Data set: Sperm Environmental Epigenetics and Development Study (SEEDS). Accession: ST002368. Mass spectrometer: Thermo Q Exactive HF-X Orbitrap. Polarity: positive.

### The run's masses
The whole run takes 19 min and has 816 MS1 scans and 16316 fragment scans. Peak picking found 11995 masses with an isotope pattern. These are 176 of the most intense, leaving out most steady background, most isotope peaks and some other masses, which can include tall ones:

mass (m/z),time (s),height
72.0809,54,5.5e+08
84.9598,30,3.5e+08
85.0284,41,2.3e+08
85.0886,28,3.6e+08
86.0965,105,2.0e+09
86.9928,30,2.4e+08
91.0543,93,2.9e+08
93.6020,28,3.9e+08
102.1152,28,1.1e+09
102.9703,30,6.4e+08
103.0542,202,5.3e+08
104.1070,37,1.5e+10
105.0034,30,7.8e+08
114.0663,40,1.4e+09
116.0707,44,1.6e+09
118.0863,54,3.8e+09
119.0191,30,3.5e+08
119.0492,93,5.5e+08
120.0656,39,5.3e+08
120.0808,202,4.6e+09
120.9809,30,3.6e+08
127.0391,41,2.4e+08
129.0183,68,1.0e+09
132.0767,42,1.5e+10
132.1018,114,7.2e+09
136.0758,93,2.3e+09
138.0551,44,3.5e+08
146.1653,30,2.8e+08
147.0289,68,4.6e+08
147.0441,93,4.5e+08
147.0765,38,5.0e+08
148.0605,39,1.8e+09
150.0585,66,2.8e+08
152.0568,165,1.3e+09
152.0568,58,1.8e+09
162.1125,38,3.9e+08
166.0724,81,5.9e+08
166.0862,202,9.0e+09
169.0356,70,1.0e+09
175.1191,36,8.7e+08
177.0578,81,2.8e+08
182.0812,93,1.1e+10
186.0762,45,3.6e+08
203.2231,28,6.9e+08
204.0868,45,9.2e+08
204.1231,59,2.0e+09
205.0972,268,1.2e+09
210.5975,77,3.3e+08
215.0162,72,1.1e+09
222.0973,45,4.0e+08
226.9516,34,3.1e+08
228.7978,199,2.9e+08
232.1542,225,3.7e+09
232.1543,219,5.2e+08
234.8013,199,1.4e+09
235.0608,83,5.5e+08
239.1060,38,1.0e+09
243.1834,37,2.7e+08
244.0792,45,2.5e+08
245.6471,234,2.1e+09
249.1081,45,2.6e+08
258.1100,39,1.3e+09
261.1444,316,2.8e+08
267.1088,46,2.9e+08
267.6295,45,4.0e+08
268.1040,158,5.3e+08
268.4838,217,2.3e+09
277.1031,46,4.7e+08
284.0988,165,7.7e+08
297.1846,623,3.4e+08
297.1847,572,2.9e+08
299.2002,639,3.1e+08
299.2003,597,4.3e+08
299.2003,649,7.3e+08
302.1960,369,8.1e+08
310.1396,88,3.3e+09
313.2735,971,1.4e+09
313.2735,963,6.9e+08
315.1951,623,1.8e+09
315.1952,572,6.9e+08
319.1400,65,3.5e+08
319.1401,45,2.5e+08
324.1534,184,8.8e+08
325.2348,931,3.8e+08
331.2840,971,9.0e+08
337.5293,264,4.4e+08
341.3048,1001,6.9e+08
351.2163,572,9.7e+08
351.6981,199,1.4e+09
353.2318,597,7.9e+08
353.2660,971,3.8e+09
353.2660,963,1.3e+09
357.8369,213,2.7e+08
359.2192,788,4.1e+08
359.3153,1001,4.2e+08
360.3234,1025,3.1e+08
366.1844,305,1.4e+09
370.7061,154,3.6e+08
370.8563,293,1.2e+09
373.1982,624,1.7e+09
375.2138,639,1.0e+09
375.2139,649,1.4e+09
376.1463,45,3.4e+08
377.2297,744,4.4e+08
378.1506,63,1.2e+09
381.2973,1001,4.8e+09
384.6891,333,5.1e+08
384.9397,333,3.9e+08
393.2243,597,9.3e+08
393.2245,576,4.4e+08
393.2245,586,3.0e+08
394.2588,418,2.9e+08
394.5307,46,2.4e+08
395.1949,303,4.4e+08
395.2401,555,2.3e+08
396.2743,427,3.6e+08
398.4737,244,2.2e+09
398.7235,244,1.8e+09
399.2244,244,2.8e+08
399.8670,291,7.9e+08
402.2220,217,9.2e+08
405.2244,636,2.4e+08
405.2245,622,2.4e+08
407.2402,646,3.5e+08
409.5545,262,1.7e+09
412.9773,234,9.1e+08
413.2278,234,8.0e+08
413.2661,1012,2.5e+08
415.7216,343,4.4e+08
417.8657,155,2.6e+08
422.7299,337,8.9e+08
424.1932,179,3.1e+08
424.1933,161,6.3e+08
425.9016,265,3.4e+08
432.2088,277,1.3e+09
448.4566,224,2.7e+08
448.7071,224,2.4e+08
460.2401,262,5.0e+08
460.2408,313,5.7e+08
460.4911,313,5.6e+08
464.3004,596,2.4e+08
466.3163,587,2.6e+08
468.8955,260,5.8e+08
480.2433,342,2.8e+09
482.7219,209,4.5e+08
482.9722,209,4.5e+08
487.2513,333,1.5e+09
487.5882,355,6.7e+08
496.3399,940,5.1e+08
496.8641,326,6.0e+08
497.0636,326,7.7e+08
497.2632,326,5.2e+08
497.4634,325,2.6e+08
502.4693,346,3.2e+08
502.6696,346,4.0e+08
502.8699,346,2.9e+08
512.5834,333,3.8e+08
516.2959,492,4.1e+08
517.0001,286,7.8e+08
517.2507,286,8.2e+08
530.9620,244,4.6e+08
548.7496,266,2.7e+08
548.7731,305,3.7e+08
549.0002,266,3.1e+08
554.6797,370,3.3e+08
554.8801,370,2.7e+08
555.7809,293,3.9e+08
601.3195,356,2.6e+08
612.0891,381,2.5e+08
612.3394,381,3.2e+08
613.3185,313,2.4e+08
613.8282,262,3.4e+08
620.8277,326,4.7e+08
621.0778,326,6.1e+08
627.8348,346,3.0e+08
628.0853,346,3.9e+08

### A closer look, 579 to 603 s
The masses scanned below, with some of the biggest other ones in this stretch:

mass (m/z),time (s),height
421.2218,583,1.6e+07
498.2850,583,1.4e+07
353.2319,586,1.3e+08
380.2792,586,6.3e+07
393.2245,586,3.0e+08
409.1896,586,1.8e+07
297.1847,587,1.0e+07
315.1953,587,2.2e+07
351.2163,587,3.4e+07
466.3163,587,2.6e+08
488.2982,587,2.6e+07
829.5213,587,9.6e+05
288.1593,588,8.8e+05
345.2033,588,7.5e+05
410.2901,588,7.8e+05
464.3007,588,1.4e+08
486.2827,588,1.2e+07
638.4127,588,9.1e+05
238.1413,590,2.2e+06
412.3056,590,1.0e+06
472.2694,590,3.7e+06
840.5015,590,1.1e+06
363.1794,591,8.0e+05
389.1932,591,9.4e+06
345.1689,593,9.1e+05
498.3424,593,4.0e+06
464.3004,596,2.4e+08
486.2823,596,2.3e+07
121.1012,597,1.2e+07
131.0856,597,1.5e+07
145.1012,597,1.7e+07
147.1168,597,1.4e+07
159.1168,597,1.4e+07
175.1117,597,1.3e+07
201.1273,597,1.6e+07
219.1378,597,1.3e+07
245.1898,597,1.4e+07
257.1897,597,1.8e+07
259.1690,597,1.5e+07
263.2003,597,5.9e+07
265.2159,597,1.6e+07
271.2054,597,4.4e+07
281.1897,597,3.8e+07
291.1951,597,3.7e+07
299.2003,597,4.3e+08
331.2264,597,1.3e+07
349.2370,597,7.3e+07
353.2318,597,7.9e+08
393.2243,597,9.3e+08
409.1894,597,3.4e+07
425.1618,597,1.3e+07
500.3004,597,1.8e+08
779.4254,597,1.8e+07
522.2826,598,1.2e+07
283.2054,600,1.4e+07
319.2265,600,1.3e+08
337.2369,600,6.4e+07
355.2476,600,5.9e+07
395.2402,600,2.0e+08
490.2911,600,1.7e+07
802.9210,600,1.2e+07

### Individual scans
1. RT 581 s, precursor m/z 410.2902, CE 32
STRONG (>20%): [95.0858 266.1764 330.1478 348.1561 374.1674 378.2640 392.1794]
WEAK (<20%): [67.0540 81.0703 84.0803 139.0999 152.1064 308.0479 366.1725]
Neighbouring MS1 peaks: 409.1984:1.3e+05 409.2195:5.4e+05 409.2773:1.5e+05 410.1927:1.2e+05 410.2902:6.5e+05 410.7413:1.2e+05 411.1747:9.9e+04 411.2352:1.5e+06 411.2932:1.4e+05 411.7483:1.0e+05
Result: Losses from the precursor: CH4O to 378.2640. By mass alone: 95.0858 C7H11+, 84.0803 C5H10N+, 81.0703 C6H9+, 67.0540 C5H7+. Possible markers: 84.0803 (lysine or pipecolate immonium).

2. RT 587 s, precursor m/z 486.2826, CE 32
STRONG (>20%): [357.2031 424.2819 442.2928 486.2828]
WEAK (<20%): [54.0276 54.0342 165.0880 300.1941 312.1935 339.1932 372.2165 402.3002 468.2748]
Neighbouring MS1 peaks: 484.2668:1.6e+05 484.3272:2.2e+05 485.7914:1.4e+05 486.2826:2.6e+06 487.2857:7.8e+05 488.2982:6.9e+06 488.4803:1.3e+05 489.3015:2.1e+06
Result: C26H41NNaO6+; most likely C26H41NO6 as [M+Na]+. No structure assigned. Estimated probability 0.83.
Peaks:
  312.1935 = C18H27NNaO2+ (loss of C8H14O4)
  339.1932 = C20H28NaO3+ (loss of C6H13NO3)
  357.2031 = C20H30NaO4+ (loss of C6H11NO2)
  372.2165 = C22H30NO4+
  402.3002 = C25H40NO3+ (loss of CHNaO3)
  424.2819 = C25H39NNaO3+ (loss of CH2O3)
  442.2928 = C25H41NNaO4+ (loss of CO2)
  486.2828 = C26H41NNaO6+ (precursor)

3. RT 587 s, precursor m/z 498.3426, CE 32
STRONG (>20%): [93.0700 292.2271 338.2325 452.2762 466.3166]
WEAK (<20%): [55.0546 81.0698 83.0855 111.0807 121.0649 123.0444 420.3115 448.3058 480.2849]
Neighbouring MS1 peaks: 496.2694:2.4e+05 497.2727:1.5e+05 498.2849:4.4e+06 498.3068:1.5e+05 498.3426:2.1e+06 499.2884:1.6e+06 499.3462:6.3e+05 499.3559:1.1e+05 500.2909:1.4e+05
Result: Candidate ion formulas, none certain: C27H48NO7+ 0.90. The first would be C27H47NO7 as [M+H]+. Assuming C27H48NO7+: assigned ions: 466.3166 C26H44NO6+, 448.3058 C26H42NO5+, 420.3115 C25H42NO4+, 338.2325 C19H32NO4+, 292.2271 C18H30NO2+, 123.0444 C7H7O2+, 121.0649 C8H9O+, 111.0807 C7H11O+, 93.0700 C7H9+, 83.0855 C6H11+, 81.0698 C6H9+, 55.0546 C4H7+. Losses from the precursor: CH4O to 466.3166. The spectrum may be mixed.

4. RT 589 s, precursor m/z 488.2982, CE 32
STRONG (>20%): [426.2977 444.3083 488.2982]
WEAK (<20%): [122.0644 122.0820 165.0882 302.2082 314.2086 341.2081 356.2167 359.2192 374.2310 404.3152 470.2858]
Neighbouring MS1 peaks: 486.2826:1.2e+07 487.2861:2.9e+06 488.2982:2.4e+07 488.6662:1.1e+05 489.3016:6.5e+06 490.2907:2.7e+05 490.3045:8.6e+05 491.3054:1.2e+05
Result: C26H43NNaO6+; most likely C26H43NO6 as [M+Na]+. No structure assigned. Estimated probability 0.86.
Peaks:
  165.0882 = C8H14NaO2+
  302.2082 = C17H29NNaO2+ (loss of C9H14O4)
  314.2086 = C18H29NNaO2+ (loss of C8H14O4)
  341.2081 = C20H30NaO3+ (loss of C6H13NO3)
  359.2192 = C20H32NaO4+ (loss of C6H11NO2)
  374.2310 = C20H33NNaO4+ (loss of C6H10O2)
  426.2977 = C25H41NNaO3+ (loss of CH2O3)
  444.3083 = C25H43NNaO4+ (loss of CO2)
  488.2982 = C26H43NNaO6+ (precursor)

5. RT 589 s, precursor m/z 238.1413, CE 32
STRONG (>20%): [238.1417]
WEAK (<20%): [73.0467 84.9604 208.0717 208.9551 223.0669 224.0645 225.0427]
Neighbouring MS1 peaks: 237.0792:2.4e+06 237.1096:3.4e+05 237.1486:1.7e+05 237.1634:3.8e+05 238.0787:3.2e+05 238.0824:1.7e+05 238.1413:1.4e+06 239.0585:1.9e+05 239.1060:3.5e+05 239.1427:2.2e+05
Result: Ion formula C11H21NNaO3+; adduct and structure open. Another ion of the same compound would help confirm this.

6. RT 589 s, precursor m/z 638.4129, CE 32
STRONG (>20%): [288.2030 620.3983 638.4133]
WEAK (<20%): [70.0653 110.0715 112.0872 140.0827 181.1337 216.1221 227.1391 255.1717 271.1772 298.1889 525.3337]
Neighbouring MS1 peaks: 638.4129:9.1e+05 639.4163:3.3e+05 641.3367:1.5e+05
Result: By mass alone: 112.0872 C5H10N3+, 110.0715 C5H8N3+, 70.0653 C4H8N+. Possible markers: 110.0715 (histidine immonium), 70.0653 (proline immonium).

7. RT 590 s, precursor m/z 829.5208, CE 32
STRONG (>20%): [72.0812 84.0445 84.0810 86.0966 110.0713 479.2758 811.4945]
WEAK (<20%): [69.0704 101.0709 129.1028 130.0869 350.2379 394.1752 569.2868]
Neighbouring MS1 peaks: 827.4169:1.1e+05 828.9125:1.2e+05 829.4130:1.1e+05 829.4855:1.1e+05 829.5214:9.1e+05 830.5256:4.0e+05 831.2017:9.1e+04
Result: By mass alone: 130.0869 C6H12NO2+, 129.1028 C6H13N2O+, 110.0713 C5H8N3+, 101.0709 C4H9N2O+, 86.0966 C5H12N+, 84.0810 C5H10N+, 84.0445 C4H6NO+, 72.0812 C4H10N+, 69.0704 C5H9+. Possible markers: 110.0713 (histidine immonium), 86.0966 (leucine or isoleucine immonium), 84.0810 (lysine or pipecolate immonium).

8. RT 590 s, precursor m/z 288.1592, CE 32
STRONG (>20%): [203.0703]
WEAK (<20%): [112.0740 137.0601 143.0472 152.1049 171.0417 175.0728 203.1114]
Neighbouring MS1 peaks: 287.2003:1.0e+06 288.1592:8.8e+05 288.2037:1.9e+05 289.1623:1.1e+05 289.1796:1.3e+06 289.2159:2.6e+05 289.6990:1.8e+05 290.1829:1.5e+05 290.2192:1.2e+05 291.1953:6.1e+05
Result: Candidate ion formulas, none certain: C17H22NO3+ 0.87. The first would be C17H21NO3 as [M+H]+. Assuming C17H22NO3+: assigned product ions: 203.0703 C12H11O3+, 137.0601 C8H9O2+.

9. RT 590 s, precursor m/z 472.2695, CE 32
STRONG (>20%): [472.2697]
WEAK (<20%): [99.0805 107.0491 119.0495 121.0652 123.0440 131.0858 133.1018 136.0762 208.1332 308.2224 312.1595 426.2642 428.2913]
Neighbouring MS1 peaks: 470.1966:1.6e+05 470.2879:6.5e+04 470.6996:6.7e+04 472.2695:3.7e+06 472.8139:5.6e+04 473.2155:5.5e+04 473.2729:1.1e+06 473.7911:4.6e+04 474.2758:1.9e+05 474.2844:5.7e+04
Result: Ion formula C27H38NO6+; adduct and structure open. Estimated probability 0.99. Likely class: Carboxylic acids and derivatives.
Peaks:
  99.0805 = C6H11O+
  107.0491 = C7H7O+
  119.0495 = C8H7O+
  121.0652 = C8H9O+
  123.0440 = C7H7O2+
  131.0858 = C10H11+
  133.1018 = C10H13+
  136.0762 = C8H10NO+
  208.1332 = C12H18NO2+
  308.2224 = C18H30NO3+ (loss of C9H8O3)
  312.1595 = C19H22NO3+ (loss of C8H16O3)
  426.2642 = C26H36NO4+ (loss of CH2O2)
  472.2697 = C27H38NO6+ (precursor)

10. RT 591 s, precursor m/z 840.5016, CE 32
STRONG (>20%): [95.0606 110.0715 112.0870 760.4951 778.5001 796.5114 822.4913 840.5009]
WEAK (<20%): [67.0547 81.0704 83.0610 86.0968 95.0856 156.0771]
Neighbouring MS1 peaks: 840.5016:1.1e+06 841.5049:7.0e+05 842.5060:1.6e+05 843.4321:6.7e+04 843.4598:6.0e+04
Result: Best ion formula, uncertain: C46H70N3O11+. Estimated probability 0.59.
Peaks:
  67.0547 = C5H7+
  81.0704 = C6H9+
  83.0610 = C4H7N2+
  86.0968 = C5H12N+
  95.0606 = C5H7N2+
  95.0856 = C7H11+
  110.0715 = C5H8N3+
  112.0870 = C5H10N3+
  156.0771 = C6H10N3O2+
  778.5001 = C45H68N3O8+ (loss of CH2O3)
  796.5114 = C45H70N3O9+ (loss of CO2)
  822.4913 = C46H68N3O10+ (loss of H2O)
  840.5009 = C46H70N3O11+ (precursor)

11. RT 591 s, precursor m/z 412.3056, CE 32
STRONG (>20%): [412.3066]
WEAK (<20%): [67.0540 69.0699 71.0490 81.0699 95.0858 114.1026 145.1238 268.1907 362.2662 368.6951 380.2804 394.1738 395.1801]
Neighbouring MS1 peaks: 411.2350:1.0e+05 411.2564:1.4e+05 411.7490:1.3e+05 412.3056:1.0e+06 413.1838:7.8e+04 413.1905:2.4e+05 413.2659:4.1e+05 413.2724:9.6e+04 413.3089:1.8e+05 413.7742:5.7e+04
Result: Best ion formula, uncertain: C23H42NO5+. Estimated probability 0.86.
Peaks:
  67.0540 = C5H7+
  69.0699 = C5H9+
  71.0490 = C4H7O+
  81.0699 = C6H9+
  95.0858 = C7H11+
  268.1907 = C15H26NO3+ (loss of C8H16O2)
  380.2804 = C22H38NO4+ (loss of CH4O)
  412.3066 = C23H42NO5+ (precursor)

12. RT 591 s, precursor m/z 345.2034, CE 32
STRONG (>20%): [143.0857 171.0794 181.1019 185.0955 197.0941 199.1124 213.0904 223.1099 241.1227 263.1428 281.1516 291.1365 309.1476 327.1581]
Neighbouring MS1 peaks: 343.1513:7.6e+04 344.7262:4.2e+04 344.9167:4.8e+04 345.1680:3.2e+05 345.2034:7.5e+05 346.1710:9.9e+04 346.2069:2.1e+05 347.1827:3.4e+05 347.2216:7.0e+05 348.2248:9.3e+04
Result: Ion formula C19H30NaO4+; adduct and structure open. Another ion of the same compound would help confirm this.

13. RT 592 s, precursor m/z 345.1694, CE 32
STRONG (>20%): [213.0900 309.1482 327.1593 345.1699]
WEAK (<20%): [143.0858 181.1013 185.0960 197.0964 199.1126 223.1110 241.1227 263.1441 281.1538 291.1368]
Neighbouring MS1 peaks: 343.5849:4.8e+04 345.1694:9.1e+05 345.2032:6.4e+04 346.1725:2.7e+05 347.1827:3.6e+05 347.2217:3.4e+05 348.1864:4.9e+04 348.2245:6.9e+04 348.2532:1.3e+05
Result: Ion formula C20H25O5+; adduct and structure open. Estimated probability 1.00.
Peaks:
  143.0858 = C11H11+
  181.1013 = C14H13+ (loss of C6H12O5)
  185.0960 = C13H13O+ (loss of C7H12O4)
  197.0964 = C14H13O+ (loss of C6H12O4)
  199.1126 = C14H15O+ (loss of C6H10O4)
  223.1110 = C16H15O+ (loss of C4H10O4)
  241.1227 = C16H17O2+ (loss of C4H8O3)
  263.1441 = C19H19O+
  281.1538 = C19H21O2+ (loss of CH2O2 + H2O)
  309.1482 = C20H21O3+ (loss of 2 H2O)
  327.1593 = C20H23O4+ (loss of H2O)
  345.1699 = C20H25O5+ (precursor)

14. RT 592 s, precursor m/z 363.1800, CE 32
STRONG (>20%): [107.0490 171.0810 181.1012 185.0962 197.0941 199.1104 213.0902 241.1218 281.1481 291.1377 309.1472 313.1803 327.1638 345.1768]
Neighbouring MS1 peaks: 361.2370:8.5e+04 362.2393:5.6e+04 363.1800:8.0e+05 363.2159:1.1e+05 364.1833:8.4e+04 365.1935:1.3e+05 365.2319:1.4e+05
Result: C20H27O6+; most likely C20H26O6 as [M+H]+. No structure assigned.

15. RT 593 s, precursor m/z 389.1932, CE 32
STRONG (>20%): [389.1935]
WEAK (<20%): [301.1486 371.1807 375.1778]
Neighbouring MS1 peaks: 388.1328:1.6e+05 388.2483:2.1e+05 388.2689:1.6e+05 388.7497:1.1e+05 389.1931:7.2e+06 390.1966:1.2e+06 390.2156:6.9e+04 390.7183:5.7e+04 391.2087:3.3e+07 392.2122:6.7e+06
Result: Ion formula C20H30NaO6+; adduct and structure open. A better scan would help confirm this.

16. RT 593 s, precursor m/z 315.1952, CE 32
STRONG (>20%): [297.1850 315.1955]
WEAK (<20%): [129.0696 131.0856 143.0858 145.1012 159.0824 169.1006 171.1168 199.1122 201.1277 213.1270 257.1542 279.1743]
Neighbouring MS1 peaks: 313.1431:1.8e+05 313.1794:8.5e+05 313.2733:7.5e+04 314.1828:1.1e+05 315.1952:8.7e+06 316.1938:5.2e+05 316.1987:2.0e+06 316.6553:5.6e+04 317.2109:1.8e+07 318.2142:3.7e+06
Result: Ion formula C20H27O3+; adduct and structure open. Estimated probability 1.00.
Peaks:
  129.0696 = C10H9+ (loss of C10H18O3)
  131.0856 = C10H11+ (loss of C10H16O3)
  143.0858 = C11H11+ (loss of C9H16O3)
  145.1012 = C11H13+ (loss of C9H14O3)
  169.1006 = C13H13+ (loss of C7H14O3)
  171.1168 = C13H15+ (loss of C7H12O3)
  199.1122 = C14H15O+ (loss of C6H12O2)
  201.1277 = C14H17O+ (loss of C6H10O2)
  213.1270 = C15H17O+ (loss of C5H10O2)
  257.1542 = C17H21O2+ (loss of C3H6O)
  279.1743 = C20H23O+ (loss of 2 H2O)
  297.1850 = C20H25O2+ (loss of H2O)
  315.1955 = C20H27O3+ (precursor)

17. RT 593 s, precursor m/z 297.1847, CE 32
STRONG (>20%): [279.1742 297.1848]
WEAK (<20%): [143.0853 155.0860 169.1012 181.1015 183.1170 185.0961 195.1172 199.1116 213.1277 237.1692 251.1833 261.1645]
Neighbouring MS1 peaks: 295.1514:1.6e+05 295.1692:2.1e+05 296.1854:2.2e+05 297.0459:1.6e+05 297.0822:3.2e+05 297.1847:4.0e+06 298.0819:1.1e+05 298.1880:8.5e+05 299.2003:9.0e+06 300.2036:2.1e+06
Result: Ion formula C20H25O2+; adduct and structure open. Estimated probability 1.00.
Peaks:
  143.0853 = C11H11+ (loss of C9H14O2)
  155.0860 = C12H11+ (loss of C8H14O2)
  169.1012 = C13H13+ (loss of C7H12O2)
  181.1015 = C14H13+ (loss of C6H12O2)
  183.1170 = C14H15+ (loss of C6H10O2)
  185.0961 = C13H13O+ (loss of C7H12O)
  195.1172 = C15H15+ (loss of C5H10O2)
  199.1116 = C14H15O+ (loss of C6H10O)
  213.1277 = C15H17O+ (loss of C5H8O)
  261.1645 = C20H21+ (loss of 2 H2O)
  279.1742 = C20H23O+ (loss of H2O)
  297.1848 = C20H25O2+ (precursor)

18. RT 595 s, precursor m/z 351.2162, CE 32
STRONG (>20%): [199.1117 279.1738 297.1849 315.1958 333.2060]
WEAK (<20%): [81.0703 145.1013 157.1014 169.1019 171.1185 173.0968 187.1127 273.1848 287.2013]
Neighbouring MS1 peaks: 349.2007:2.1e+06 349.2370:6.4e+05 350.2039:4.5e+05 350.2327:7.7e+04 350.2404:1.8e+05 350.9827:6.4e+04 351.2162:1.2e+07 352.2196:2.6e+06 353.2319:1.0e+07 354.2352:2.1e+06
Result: Level 3: related to the [M+H]+ ion of a known compound, CC(CCC(=O)O)C1CCC2C3C(=O)C(O)C4CC(O)CCC4(C)C3CCC12C, with -C4H8 (-56.0626 Da). That gives C20H30O5 ([M+H]+). The scaffold is a hypothesis.
Peaks:
  81.0703 = C6H9+
  145.1013 = C11H13+
  157.1014 = C12H13+ (loss of C8H18O5)
  169.1019 = C13H13+
  173.0968 = C12H13O+ (loss of C8H18O4)
  279.1738 = C20H23O+
  287.2013 = C19H27O2+ (loss of CH2O2 + H2O)
  297.1849 = C20H25O2+ (loss of 3 H2O)
  315.1958 = C20H27O3+ (loss of 2 H2O)
  333.2060 = C20H29O4+ (loss of H2O)

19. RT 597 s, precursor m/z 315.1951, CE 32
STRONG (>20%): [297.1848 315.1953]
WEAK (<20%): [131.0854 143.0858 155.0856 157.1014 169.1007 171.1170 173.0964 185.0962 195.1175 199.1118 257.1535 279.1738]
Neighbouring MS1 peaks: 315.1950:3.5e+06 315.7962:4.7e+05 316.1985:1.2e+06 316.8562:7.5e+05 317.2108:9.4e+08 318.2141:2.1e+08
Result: Ion formula C20H27O3+; adduct and structure open. Estimated probability 1.00.
Peaks:
  131.0854 = C10H11+ (loss of C10H16O3)
  143.0858 = C11H11+ (loss of C9H16O3)
  155.0856 = C12H11+ (loss of C8H16O3)
  157.1014 = C12H13+ (loss of C8H14O3)
  169.1007 = C13H13+ (loss of C7H14O3)
  171.1170 = C13H15+ (loss of C7H12O3)
  173.0964 = C12H13O+ (loss of C8H14O2)
  185.0962 = C13H13O+ (loss of C7H14O2)
  195.1175 = C15H15+ (loss of C5H12O3)
  199.1118 = C14H15O+ (loss of C6H12O2)
  257.1535 = C17H21O2+ (loss of C3H6O)
  279.1738 = C20H23O+ (loss of 2 H2O)
  297.1848 = C20H25O2+ (loss of H2O)
  315.1953 = C20H27O3+ (precursor)

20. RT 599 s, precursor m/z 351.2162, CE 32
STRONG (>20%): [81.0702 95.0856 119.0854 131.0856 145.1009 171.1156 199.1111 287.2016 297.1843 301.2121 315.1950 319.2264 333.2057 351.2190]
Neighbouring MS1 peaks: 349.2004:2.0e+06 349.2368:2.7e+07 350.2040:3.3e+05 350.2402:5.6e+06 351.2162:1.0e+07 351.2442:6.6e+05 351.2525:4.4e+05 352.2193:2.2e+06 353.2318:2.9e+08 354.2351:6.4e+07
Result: Ion formula C20H31O5+; adduct and structure open. Estimated probability 1.00.
Peaks:
  81.0702 = C6H9+
  95.0856 = C7H11+
  119.0854 = C9H11+
  131.0856 = C10H11+
  145.1009 = C11H13+
  287.2016 = C19H27O2+ (loss of CH2O2 + H2O)
  297.1843 = C20H25O2+ (loss of 3 H2O)
  315.1950 = C20H27O3+ (loss of 2 H2O)
  333.2057 = C20H29O4+ (loss of H2O)
  351.2190 = C20H31O5+ (precursor)

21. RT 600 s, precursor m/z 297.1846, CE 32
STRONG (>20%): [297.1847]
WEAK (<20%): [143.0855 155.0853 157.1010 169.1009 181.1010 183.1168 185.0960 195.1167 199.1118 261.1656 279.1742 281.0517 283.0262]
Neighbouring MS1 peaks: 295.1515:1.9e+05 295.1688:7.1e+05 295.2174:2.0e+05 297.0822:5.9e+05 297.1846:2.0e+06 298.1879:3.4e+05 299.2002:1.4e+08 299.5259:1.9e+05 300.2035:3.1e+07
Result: Ion formula C20H25O2+; adduct and structure open. Estimated probability 1.00.
Peaks:
  143.0855 = C11H11+ (loss of C9H14O2)
  155.0853 = C12H11+ (loss of C8H14O2)
  157.1010 = C12H13+ (loss of C8H12O2)
  169.1009 = C13H13+ (loss of C7H12O2)
  181.1010 = C14H13+ (loss of C6H12O2)
  183.1168 = C14H15+ (loss of C6H10O2)
  185.0960 = C13H13O+ (loss of C7H12O)
  195.1167 = C15H15+ (loss of C5H10O2)
  199.1118 = C14H15O+ (loss of C6H10O)
  279.1742 = C20H23O+ (loss of H2O)
  297.1847 = C20H25O2+ (precursor)

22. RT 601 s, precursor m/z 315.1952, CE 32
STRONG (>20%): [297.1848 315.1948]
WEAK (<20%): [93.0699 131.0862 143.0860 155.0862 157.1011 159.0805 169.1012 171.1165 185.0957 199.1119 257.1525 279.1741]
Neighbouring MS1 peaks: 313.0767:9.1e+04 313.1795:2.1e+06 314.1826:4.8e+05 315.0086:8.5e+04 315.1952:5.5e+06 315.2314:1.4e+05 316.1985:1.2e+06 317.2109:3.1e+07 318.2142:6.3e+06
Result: Ion formula C20H27O3+; adduct and structure open. Estimated probability 1.00.
Peaks:
  93.0699 = C7H9+
  131.0862 = C10H11+ (loss of C10H16O3)
  143.0860 = C11H11+ (loss of C9H16O3)
  155.0862 = C12H11+ (loss of C8H16O3)
  157.1011 = C12H13+ (loss of C8H14O3)
  159.0805 = C11H11O+ (loss of C9H16O2)
  169.1012 = C13H13+ (loss of C7H14O3)
  171.1165 = C13H15+ (loss of C7H12O3)
  185.0957 = C13H13O+ (loss of C7H14O2)
  199.1119 = C14H15O+ (loss of C6H12O2)
  279.1741 = C20H23O+ (loss of 2 H2O)
  297.1848 = C20H25O2+ (loss of H2O)
  315.1948 = C20H27O3+ (precursor)

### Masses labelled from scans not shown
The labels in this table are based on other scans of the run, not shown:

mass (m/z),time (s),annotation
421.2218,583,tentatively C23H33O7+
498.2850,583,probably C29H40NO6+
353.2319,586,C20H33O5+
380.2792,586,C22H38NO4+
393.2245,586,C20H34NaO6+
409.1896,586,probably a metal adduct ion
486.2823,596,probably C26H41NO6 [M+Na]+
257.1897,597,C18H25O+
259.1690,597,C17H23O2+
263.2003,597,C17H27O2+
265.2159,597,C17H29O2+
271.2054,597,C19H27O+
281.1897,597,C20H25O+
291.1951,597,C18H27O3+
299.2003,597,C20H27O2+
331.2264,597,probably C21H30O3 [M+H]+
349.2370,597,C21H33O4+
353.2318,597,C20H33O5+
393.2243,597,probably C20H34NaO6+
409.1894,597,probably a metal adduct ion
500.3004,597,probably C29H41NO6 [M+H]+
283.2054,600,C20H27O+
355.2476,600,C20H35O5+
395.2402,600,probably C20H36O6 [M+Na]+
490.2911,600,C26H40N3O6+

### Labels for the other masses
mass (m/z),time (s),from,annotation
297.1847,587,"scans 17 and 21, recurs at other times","C20H25O2+ (perhaps background, or a peak's tail)"
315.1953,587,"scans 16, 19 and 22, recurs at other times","C20H27O3+ (perhaps background, or a peak's tail)"
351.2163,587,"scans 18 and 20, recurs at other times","probably C20H30O5 [M+H]+ (perhaps background, or a peak's tail)"
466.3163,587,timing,probably [M+H]+ of the molecule that gives 488.2982 (C26H43NO6)
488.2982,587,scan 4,probably C26H43NO6 [M+Na]+
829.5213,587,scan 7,unlabelled
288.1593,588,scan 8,unlabelled
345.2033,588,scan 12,probably C19H30NaO4+
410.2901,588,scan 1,unlabelled
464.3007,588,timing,probably [M+H]+ of the molecule that gives 486.2827 (C26H41NO6)
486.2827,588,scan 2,probably C26H41NO6 [M+Na]+
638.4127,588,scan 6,unlabelled
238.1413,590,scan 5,probably C11H21NNaO3+
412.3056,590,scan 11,tentatively C23H42NO5+
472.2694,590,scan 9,C27H38NO6+
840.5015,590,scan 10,tentatively C46H70N3O11+
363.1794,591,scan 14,probably C20H26O6 [M+H]+
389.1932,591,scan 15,probably C20H30NaO6+
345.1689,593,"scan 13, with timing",probably [M+H-H2O]+ of the molecule that gives 363.1794 (C20H26O6)
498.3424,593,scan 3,unlabelled
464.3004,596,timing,probably [M+H]+ of the molecule that gives 486.2823 (C26H41NO6)
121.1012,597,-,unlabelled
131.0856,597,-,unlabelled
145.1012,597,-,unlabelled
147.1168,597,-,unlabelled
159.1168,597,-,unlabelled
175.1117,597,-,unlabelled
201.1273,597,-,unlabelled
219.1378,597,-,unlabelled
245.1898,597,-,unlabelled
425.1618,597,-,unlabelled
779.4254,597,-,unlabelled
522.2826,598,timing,probably [M+Na]+ of the molecule that gives 500.3004 (C29H41NO6)
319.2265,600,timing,probably [M+H-2H2O]+ of the molecule that gives 355.2476 (C20H34O5)
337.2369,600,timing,probably [M+H-H2O]+ of the molecule that gives 355.2476 (C20H34O5)
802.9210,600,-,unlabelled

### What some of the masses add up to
- At 587 s, 2 masses probably come from one molecule, C26H43NO6: 488.2982 [M+Na]+ and 466.3163 [M+H]+.
- At 588 s, 2 masses probably come from one molecule, C26H41NO6: 486.2827 [M+Na]+ and 464.3007 [M+H]+.
- At 591 s, 2 masses probably come from one molecule, C20H26O6: 363.1794 [M+H]+ and 345.1689 [M+H-H2O]+.
- At 596 s, 2 masses probably come from one molecule, C26H41NO6: 486.2823 [M+Na]+ and 464.3004 [M+H]+.
- At 597 s, 2 masses probably come from one molecule, C29H41NO6: 500.3004 [M+H]+ and 522.2826 [M+Na]+.
- At 600 s, 3 masses probably come from one molecule, C20H34O5: 355.2476 [M+H]+, 337.2369 [M+H-H2O]+ and 319.2265 [M+H-2H2O]+.